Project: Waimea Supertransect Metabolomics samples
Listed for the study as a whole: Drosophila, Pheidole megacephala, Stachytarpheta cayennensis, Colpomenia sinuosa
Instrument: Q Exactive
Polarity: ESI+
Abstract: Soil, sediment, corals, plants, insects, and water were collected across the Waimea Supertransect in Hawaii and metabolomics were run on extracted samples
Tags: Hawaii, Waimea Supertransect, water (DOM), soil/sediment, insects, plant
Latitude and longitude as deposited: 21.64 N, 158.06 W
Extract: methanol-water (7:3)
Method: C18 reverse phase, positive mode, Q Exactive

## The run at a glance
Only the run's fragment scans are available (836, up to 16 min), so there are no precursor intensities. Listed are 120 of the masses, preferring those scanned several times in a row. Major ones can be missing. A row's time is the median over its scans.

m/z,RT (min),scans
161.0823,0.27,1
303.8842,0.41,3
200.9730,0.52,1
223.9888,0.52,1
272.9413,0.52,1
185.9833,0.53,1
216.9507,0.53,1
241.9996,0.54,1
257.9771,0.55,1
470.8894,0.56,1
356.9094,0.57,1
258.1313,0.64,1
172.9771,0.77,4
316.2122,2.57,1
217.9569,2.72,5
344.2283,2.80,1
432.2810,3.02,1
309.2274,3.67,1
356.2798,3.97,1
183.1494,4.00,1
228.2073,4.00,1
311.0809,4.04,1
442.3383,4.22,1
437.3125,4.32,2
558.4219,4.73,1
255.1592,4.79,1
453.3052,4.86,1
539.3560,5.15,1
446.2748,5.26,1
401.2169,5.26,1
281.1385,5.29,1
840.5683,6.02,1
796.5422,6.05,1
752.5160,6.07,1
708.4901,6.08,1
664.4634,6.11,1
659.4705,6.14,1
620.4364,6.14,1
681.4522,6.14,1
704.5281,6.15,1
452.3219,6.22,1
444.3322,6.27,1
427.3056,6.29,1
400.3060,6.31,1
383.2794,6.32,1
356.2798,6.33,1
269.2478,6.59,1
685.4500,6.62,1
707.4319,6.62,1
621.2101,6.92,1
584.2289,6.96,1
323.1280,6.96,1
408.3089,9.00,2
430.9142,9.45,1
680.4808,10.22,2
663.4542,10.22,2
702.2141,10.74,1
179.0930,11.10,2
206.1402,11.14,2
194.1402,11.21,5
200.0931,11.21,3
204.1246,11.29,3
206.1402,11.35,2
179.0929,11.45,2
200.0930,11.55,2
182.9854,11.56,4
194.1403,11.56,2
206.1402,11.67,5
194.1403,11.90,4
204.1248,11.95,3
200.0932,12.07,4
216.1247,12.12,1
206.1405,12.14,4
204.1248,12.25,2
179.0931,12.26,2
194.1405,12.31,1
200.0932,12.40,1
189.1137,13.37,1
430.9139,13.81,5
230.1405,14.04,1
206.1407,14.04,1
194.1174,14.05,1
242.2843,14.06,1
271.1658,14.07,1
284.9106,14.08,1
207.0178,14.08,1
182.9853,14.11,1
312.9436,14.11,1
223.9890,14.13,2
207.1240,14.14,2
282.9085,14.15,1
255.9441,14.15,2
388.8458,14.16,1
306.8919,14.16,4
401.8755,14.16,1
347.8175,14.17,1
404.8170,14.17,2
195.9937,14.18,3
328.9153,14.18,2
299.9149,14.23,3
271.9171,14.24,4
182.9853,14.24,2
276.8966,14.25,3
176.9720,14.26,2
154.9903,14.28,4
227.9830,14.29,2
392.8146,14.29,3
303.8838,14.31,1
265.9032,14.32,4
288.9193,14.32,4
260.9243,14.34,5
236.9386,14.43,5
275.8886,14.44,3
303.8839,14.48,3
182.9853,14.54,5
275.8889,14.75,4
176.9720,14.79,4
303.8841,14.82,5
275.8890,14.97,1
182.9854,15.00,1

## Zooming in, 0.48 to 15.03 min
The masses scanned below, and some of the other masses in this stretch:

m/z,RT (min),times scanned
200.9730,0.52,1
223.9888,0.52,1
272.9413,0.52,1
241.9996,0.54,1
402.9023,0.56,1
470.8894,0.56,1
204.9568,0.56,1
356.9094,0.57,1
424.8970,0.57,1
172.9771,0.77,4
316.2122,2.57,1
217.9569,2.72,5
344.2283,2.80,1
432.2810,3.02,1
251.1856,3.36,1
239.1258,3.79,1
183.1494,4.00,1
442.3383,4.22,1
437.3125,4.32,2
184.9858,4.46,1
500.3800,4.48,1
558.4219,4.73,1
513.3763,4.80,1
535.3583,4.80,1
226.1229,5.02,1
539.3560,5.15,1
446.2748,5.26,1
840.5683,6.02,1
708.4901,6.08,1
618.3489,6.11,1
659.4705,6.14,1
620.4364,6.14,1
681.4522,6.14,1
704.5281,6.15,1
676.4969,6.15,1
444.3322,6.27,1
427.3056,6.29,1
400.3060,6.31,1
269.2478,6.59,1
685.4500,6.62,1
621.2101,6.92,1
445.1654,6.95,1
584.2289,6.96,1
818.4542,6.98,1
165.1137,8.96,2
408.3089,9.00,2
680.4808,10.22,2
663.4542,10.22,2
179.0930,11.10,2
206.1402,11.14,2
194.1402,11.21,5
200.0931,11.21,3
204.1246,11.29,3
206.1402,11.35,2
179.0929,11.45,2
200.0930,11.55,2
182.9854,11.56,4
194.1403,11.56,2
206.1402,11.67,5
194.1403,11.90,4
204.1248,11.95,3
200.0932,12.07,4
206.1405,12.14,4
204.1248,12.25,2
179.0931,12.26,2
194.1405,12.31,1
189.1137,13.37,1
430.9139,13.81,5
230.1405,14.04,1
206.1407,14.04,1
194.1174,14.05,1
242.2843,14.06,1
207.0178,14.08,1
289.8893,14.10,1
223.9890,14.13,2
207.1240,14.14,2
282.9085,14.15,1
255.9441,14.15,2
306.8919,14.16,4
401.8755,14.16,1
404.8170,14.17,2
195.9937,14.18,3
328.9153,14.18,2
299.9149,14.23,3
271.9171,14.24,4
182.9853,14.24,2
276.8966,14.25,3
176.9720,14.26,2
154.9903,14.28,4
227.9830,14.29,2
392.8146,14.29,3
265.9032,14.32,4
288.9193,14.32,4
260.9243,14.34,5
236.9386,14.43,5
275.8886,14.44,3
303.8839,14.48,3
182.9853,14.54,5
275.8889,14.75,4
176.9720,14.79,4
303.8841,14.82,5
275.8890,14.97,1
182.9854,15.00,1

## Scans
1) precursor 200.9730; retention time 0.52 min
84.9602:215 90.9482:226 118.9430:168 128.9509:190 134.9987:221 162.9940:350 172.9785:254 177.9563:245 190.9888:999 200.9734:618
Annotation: Probably not a sample metabolite as such: calcium adduct ion, CaC8H3NO3+.

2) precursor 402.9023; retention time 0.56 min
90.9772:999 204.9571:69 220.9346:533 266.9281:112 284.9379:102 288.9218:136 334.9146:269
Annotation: Likely inorganic or metal-containing ion.

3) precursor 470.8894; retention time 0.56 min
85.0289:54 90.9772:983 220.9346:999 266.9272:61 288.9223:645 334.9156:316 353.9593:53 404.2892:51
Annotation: Likely inorganic or metal-containing ion.

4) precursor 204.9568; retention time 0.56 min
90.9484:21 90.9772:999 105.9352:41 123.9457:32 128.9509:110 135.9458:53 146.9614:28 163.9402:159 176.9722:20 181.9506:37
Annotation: Likely inorganic or metal-containing ion.

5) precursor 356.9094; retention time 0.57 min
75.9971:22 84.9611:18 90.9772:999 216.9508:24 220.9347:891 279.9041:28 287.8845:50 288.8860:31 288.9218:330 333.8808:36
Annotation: Likely inorganic or metal-containing ion. This scan alone may not settle the call.

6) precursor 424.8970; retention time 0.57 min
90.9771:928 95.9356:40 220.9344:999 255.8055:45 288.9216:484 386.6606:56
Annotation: Likely inorganic or metal-containing ion. This scan alone may not settle the call.

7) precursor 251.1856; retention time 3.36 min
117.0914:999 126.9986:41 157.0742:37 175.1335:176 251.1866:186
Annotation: Best ion formula, uncertain: C12H27O5+.
Chance of each structure for C12H26O5 [M+H]+: Tetrapropylene glycol, CC(O)COC(C)COC(C)COC(C)CO 0.14; 3,6,9,12,15-Pentaoxaheptadecane, CCOCCOCCOCCOCCOCC 0.04; not listed 0.82

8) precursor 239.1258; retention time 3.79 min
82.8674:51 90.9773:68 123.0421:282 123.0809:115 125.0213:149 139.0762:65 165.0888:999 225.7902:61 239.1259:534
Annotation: Ion C11H20NaO4+, likely [M+Na]+ of C11H20O4; structure open.

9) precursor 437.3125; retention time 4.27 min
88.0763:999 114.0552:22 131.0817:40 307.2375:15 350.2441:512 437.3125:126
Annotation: Ion C23H41N4O4+, likely [M+H]+ of C23H40N4O4; structure open.
Chance of each structure for C23H40N4O4 [M+H]+: O=C(NC1CCC(CC2CCC(NC(=O)N3CCOCC3)CC2)CC1)N1CCOCC1 (in silico) 0.22; not listed 0.78

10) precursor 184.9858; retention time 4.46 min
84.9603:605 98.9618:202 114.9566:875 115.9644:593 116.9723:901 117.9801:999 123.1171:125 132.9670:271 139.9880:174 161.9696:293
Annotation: Likely inorganic or metal-containing ion.

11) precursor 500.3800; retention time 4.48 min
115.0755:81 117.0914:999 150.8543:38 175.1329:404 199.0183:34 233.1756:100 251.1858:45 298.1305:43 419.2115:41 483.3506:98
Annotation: Tentatively PPG (8), CC(O)COC(C)COC(C)COC(C)COC(C)COC(C)COC(C)COC(C)CO (C24H50O9, [M+NH4]+).
Chance of each structure for C24H50O9 [M+NH4]+: PPG (8), CC(O)COC(C)COC(C)COC(C)COC(C)COC(C)COC(C)COC(C)CO 0.65; OCCCOCCCOCCCOCCCOCCCOCCCOCCCOCCCO 0.05; CC(O)COC(C)COC(C)COC(C)COCC(C)OCC(C)OCC(C)OCC(C)O 0.04; not listed 0.26

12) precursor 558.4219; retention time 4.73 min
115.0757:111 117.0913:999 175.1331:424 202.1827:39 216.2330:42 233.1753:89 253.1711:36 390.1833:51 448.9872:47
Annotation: Tentatively PPG (9), CC(O)COC(C)COC(C)COC(C)COC(C)COC(C)COC(C)COC(C)COC(C)CO (C27H56O10, [M+NH4]+).
Chance of each structure for C27H56O10 [M+NH4]+: PPG (9), CC(O)COC(C)COC(C)COC(C)COC(C)COC(C)COC(C)COC(C)COC(C)CO 0.55; not listed 0.45

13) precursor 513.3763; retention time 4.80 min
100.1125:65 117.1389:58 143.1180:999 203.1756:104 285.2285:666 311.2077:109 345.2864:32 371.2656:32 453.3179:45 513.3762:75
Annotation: Best ion formula, uncertain: C25H49N6O5+. This ion alone may not settle the call.

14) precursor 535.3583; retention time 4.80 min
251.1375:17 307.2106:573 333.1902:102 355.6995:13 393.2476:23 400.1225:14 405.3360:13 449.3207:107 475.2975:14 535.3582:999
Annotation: Ion C25H48N6NaO5+, likely [M+Na]+ of C25H48N6O5; structure open.
Chance of each structure for C25H48N6O5 [M+Na]+: CC(C)OC(=O)NCCCCCCNC(=O)NCCCCCCNC(=O)NCCCCCCN=C=O (in silico) 0.14; not listed 0.86

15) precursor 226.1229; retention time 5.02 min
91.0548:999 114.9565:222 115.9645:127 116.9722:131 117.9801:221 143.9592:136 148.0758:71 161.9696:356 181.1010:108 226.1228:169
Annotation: Ion formula C15H16NO+; adduct and structure open.

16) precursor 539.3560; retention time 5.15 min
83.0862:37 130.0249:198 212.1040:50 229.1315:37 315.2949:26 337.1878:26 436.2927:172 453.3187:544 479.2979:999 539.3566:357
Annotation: Best ion formula, uncertain: C26H47N6O6+.

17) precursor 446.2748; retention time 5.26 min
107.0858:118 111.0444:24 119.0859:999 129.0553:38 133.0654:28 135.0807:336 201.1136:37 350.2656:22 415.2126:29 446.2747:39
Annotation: Best ion formula, uncertain: C22H40NO8+. This scan alone may not settle the call.

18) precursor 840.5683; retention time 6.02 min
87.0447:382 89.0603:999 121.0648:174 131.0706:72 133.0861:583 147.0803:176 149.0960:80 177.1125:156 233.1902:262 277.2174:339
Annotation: Ion C42H82NO15+, likely [M+NH4]+ of C42H78O15; structure open.

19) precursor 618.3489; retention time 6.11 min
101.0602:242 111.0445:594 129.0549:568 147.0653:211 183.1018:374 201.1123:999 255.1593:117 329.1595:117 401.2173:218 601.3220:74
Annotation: Likely (AA-BD)3 cyclic, O=C1CCCCC(=O)OCCCCOC(=O)CCCCC(=O)OCCCCOC(=O)CCCCC(=O)OCCCCO1 (C30H48O12, [M+NH4]+). Likely class: Carboxylic acids and derivatives.
Chance of each structure for C30H48O12 [M+NH4]+: (AA-BD)3 cyclic, O=C1CCCCC(=O)OCCCCOC(=O)CCCCC(=O)OCCCCOC(=O)CCCCC(=O)OCCCCO1 0.82; not listed 0.18

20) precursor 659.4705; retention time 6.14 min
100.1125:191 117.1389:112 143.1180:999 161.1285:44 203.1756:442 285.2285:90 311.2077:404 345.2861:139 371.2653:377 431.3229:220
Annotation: Ion C32H63N6O8+, likely [M+H]+ of C32H62N6O8; structure open. Likely class: Organic carbonic acids and derivatives.
Chance of each structure for C32H62N6O8 [M+H]+: CC(C)OC(=O)NCCCCCCNC(=O)N(CCCCCCNC(=O)OC(C)C)C(=O)NCCCCCCNC(=O)OC(C)C (in silico) 0.21; not listed 0.79

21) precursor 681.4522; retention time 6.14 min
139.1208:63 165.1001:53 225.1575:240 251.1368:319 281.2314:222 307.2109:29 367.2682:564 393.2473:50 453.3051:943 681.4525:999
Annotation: Appears at about the same time as scan 20, and together they fit one molecule, C32H62N6O8, as [M+H]+ there and [M+Na]+ here. So this ion is probably C32H62N6NaO8+.

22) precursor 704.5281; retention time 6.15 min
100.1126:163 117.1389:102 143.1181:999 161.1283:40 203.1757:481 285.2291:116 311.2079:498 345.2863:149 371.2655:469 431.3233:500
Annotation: Small ions: 117.1389 C6H17N2+, 100.1126 C6H14N+.

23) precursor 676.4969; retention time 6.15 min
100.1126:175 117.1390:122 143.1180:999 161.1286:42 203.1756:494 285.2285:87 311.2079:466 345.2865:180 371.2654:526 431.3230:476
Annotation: Appears at about the same time as scan 20, and together they fit one molecule, C32H62N6O8, as [M+H]+ there and [M+NH4]+ here. So this ion is probably C32H66N7O8+.

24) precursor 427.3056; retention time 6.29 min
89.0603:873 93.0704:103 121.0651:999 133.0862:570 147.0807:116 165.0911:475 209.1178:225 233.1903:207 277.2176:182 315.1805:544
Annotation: Likely CC(C)(C)CC(C)(C)c1ccc(OCCOCCOCCOCCOCCO)cc1 (C24H42O6, [M+H]+).
Chance of each structure for C24H42O6 [M+H]+: CC(C)(C)CC(C)(C)c1ccc(OCCOCCOCCOCCOCCO)cc1 0.71; not listed 0.29

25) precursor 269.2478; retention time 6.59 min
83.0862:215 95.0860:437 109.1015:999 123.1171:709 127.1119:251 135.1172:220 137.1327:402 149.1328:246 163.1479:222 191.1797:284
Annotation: Ion C17H33O2+, likely [M+H]+ of C17H32O2; structure open.

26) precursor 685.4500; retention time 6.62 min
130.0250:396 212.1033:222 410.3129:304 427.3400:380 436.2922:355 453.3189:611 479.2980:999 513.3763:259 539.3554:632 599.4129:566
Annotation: Best ion formula, uncertain: C32H65N2O13+. This ion alone may not settle the call.

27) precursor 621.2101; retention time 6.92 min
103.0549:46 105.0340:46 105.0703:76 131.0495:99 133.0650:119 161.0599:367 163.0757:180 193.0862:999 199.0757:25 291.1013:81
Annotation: Candidate ion formulas, none certain: C37H33O9+, score 0.17. Small ions: 105.0703 C8H9+.

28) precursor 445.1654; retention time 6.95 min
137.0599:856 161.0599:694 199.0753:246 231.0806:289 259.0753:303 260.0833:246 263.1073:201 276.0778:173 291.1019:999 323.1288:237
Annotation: Ion C27H25O6+, likely [M+H]+ of C27H24O6; structure open.

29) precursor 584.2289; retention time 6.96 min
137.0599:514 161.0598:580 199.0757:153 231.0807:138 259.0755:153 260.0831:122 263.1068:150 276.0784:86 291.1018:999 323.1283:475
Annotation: Tentatively Dehydrodiconiferyl alcohol dibenzoate, COc1cc(C2Oc3c(OC)cc(C=CCOC(=O)c4ccccc4)cc3C2COC(=O)c2ccccc2)ccc1O (C34H30O8, [M+NH4]+). Likely class: 2-arylbenzofuran flavonoids.
Chance of each structure for C34H30O8 [M+NH4]+: Dehydrodiconiferyl alcohol dibenzoate, COc1cc(C2Oc3c(OC)cc(C=CCOC(=O)c4ccccc4)cc3C2COC(=O)c2ccccc2)ccc1O 0.65; not listed 0.35

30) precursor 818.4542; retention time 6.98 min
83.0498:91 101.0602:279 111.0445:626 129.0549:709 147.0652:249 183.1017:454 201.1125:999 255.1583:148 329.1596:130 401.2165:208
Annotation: Tentatively O=C1CCCCC(=O)OCCCCOC(=O)CCCCC(=O)OCCCCOC(=O)CCCCC(=O)OCCCCOC(=O)CCCCC(=O)OCCCCO1 (C40H64O16, [M+NH4]+).
Chance of each structure for C40H64O16 [M+NH4]+: O=C1CCCCC(=O)OCCCCOC(=O)CCCCC(=O)OCCCCOC(=O)CCCCC(=O)OCCCCOC(=O)CCCCC(=O)OCCCCO1 0.61; not listed 0.39

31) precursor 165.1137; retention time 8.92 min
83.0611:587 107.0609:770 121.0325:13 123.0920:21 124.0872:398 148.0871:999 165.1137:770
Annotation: Ion formula C8H13N4+; adduct and structure open.

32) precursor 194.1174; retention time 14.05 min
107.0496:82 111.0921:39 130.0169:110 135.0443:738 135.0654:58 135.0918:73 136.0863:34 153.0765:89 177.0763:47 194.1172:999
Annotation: Best ion formula, uncertain: C11H16NO2+.
Chance of each structure for C11H16NO2 [M]+: (4-carboxyphenyl)methyl-trimethylazanium, C[N+](C)(C)Cc1ccc(C(=O)O)cc1 0.26; not listed 0.74

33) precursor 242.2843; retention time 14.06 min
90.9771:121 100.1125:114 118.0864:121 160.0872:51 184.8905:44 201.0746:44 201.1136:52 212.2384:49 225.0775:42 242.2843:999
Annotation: Best ion formula, uncertain: C16H36N+. This scan alone may not settle the call.

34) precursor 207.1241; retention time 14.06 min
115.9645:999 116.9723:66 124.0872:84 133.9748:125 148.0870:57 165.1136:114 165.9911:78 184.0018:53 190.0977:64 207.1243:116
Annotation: Ion formula C10H15N4O+; adduct and structure open. This scan alone may not settle the call. Some main peaks are unassigned, so the spectrum may be mixed.

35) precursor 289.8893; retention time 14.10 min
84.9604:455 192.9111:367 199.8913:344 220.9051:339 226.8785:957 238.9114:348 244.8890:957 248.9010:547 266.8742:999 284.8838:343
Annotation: Likely inorganic or metal-containing ion.

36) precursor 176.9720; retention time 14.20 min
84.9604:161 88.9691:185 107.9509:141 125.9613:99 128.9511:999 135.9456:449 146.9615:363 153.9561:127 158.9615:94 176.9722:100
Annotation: Likely inorganic or metal-containing ion.

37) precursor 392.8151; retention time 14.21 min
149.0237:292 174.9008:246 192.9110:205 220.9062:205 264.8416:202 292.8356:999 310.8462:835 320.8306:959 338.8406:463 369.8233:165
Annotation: Likely inorganic or metal-containing ion.

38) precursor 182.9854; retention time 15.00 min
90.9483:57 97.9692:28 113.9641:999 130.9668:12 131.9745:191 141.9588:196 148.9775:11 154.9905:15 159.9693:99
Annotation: Likely inorganic or metal-containing ion.

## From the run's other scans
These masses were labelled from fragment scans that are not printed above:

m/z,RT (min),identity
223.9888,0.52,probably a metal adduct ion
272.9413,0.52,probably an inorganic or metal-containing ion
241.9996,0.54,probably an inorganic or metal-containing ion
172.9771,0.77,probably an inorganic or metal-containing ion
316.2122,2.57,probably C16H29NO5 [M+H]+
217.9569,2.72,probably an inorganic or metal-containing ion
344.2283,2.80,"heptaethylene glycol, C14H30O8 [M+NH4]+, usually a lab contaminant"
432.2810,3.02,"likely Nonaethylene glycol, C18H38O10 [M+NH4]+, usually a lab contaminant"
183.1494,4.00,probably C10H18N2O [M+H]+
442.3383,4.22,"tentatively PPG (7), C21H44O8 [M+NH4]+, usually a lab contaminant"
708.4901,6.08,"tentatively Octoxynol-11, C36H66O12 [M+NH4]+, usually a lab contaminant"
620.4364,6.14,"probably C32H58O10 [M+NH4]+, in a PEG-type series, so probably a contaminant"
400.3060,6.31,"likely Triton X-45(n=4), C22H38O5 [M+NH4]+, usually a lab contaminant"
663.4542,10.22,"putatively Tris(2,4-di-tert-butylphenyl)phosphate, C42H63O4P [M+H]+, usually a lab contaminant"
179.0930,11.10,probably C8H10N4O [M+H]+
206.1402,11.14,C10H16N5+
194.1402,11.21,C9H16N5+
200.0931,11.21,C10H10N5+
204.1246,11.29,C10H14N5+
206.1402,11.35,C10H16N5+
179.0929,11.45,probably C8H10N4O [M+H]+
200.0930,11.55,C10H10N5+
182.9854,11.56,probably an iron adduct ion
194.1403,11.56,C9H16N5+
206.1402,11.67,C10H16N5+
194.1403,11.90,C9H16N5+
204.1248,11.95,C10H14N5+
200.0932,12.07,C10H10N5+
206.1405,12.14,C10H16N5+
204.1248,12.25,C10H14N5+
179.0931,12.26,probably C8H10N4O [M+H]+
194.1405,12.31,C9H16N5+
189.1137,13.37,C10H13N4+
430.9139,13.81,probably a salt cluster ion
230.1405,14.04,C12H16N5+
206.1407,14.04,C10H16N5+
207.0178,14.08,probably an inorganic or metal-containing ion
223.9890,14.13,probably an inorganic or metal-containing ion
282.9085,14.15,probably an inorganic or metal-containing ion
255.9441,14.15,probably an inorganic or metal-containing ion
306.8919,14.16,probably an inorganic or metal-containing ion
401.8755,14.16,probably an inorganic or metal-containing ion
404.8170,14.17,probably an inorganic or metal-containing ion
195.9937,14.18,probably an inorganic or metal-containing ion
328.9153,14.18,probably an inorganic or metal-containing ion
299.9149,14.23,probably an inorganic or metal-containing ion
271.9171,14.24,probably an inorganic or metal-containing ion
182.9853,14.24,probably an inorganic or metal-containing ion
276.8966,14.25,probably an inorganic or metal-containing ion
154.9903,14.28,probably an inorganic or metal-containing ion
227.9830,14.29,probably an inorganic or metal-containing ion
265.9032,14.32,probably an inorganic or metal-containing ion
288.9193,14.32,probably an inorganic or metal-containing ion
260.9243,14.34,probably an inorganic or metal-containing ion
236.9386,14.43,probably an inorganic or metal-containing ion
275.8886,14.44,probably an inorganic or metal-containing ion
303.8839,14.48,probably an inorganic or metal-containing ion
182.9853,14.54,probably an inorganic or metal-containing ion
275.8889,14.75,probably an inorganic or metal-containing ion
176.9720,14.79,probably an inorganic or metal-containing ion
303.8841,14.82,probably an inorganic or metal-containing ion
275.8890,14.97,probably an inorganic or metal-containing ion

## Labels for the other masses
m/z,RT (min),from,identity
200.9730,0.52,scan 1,probably a calcium adduct ion
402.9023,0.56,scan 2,probably an inorganic or metal-containing ion
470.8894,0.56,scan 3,probably an inorganic or metal-containing ion
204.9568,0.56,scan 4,probably an inorganic or metal-containing ion
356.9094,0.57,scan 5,probably an inorganic or metal-containing ion
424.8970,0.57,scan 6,probably an inorganic or metal-containing ion
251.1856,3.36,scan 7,tentatively C12H27O5+
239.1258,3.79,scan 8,probably C11H20O4 [M+Na]+
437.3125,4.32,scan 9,probably C23H40N4O4 [M+H]+
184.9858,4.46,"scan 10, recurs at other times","probably an inorganic or metal-containing ion (perhaps background, or a peak's tail)"
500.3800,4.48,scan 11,"tentatively PPG (8), C24H50O9 [M+NH4]+, usually a lab contaminant"
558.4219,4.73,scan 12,"tentatively PPG (9), C27H56O10 [M+NH4]+, usually a lab contaminant"
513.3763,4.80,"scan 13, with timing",probably [M+H]+ of the molecule that gives 535.3583 (C25H48N6O5)
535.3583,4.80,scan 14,probably C25H48N6O5 [M+Na]+
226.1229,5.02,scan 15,probably C15H16NO+
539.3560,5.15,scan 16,tentatively C26H47N6O6+
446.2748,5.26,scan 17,tentatively C22H40NO8+
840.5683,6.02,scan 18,"probably C42H78O15 [M+NH4]+, in a PEG-type series, so probably a contaminant"
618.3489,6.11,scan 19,"likely (AA-BD)3 cyclic, C30H48O12 [M+NH4]+, usually a lab contaminant"
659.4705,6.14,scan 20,probably C32H62N6O8 [M+H]+
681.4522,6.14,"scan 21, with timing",probably [M+Na]+ of the molecule that gives 659.4705 (C32H62N6O8)
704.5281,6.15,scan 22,unknown
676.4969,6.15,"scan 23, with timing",probably [M+NH4]+ of the molecule that gives 659.4705 (C32H62N6O8)
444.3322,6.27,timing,"probably [M+NH4]+ of the molecule that gives 427.3056 (likely CC(C)(C)CC(C)(C)c1ccc(OCCOCCOCCOCCOCCO)cc1), usually a lab contaminant"
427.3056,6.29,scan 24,"likely CC(C)(C)CC(C)(C)c1ccc(OCCOCCOCCOCCOCCO)cc1, C24H42O6 [M+H]+, usually a lab contaminant"
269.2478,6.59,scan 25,probably C17H32O2 [M+H]+
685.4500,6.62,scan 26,tentatively C32H65N2O13+
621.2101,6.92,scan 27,unknown
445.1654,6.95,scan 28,probably C27H24O6 [M+H]+
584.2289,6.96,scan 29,"tentatively Dehydrodiconiferyl alcohol dibenzoate, C34H30O8 [M+NH4]+"
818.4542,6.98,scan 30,"tentatively O=C1CCCCC(=O)OCCCCOC(=O)CCCCC(=O)OCCCCOC(=O)CCCCC(=O)OCCCCOC(=O)CCCCC(=O)OCCCCO1, C40H64O16 [M+NH4]+, usually a lab contaminant"
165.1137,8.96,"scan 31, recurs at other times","C8H13N4+ (perhaps background, or a peak's tail)"
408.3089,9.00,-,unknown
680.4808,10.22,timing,"probably [M+NH4]+ of the molecule that gives 663.4542 (putatively Tris(2,4-di-tert-butylphenyl)phosphate), usually a lab contaminant"
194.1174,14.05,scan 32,tentatively C11H16NO2+
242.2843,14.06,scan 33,tentatively C16H36N+
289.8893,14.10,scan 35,probably an inorganic or metal-containing ion
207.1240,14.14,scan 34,probably C10H15N4O+ (the spectrum may be mixed)
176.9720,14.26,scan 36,probably an inorganic or metal-containing ion
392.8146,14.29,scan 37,probably an inorganic or metal-containing ion
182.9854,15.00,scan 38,probably an inorganic or metal-containing ion

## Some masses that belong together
- At 4.80 min, 2 masses probably come from one molecule, C25H48N6O5: 535.3583 [M+Na]+ and 513.3763 [M+H]+.
- At 6.14 min, 3 masses probably come from one molecule, C32H62N6O8: 659.4705 [M+H]+, 681.4522 [M+Na]+ and 676.4969 [M+NH4]+.
- At 6.29 min, 2 masses probably come from one molecule, likely CC(C)(C)CC(C)(C)c1ccc(OCCOCCOCCOCCOCCO)cc1 (C24H42O6), usually a lab contaminant: 427.3056 [M+H]+ and 444.3322 [M+NH4]+.
- At 10.22 min, 2 masses probably come from one molecule, putatively Tris(2,4-di-tert-butylphenyl)phosphate (C42H63O4P), usually a lab contaminant: 663.4542 [M+H]+ and 680.4808 [M+NH4]+.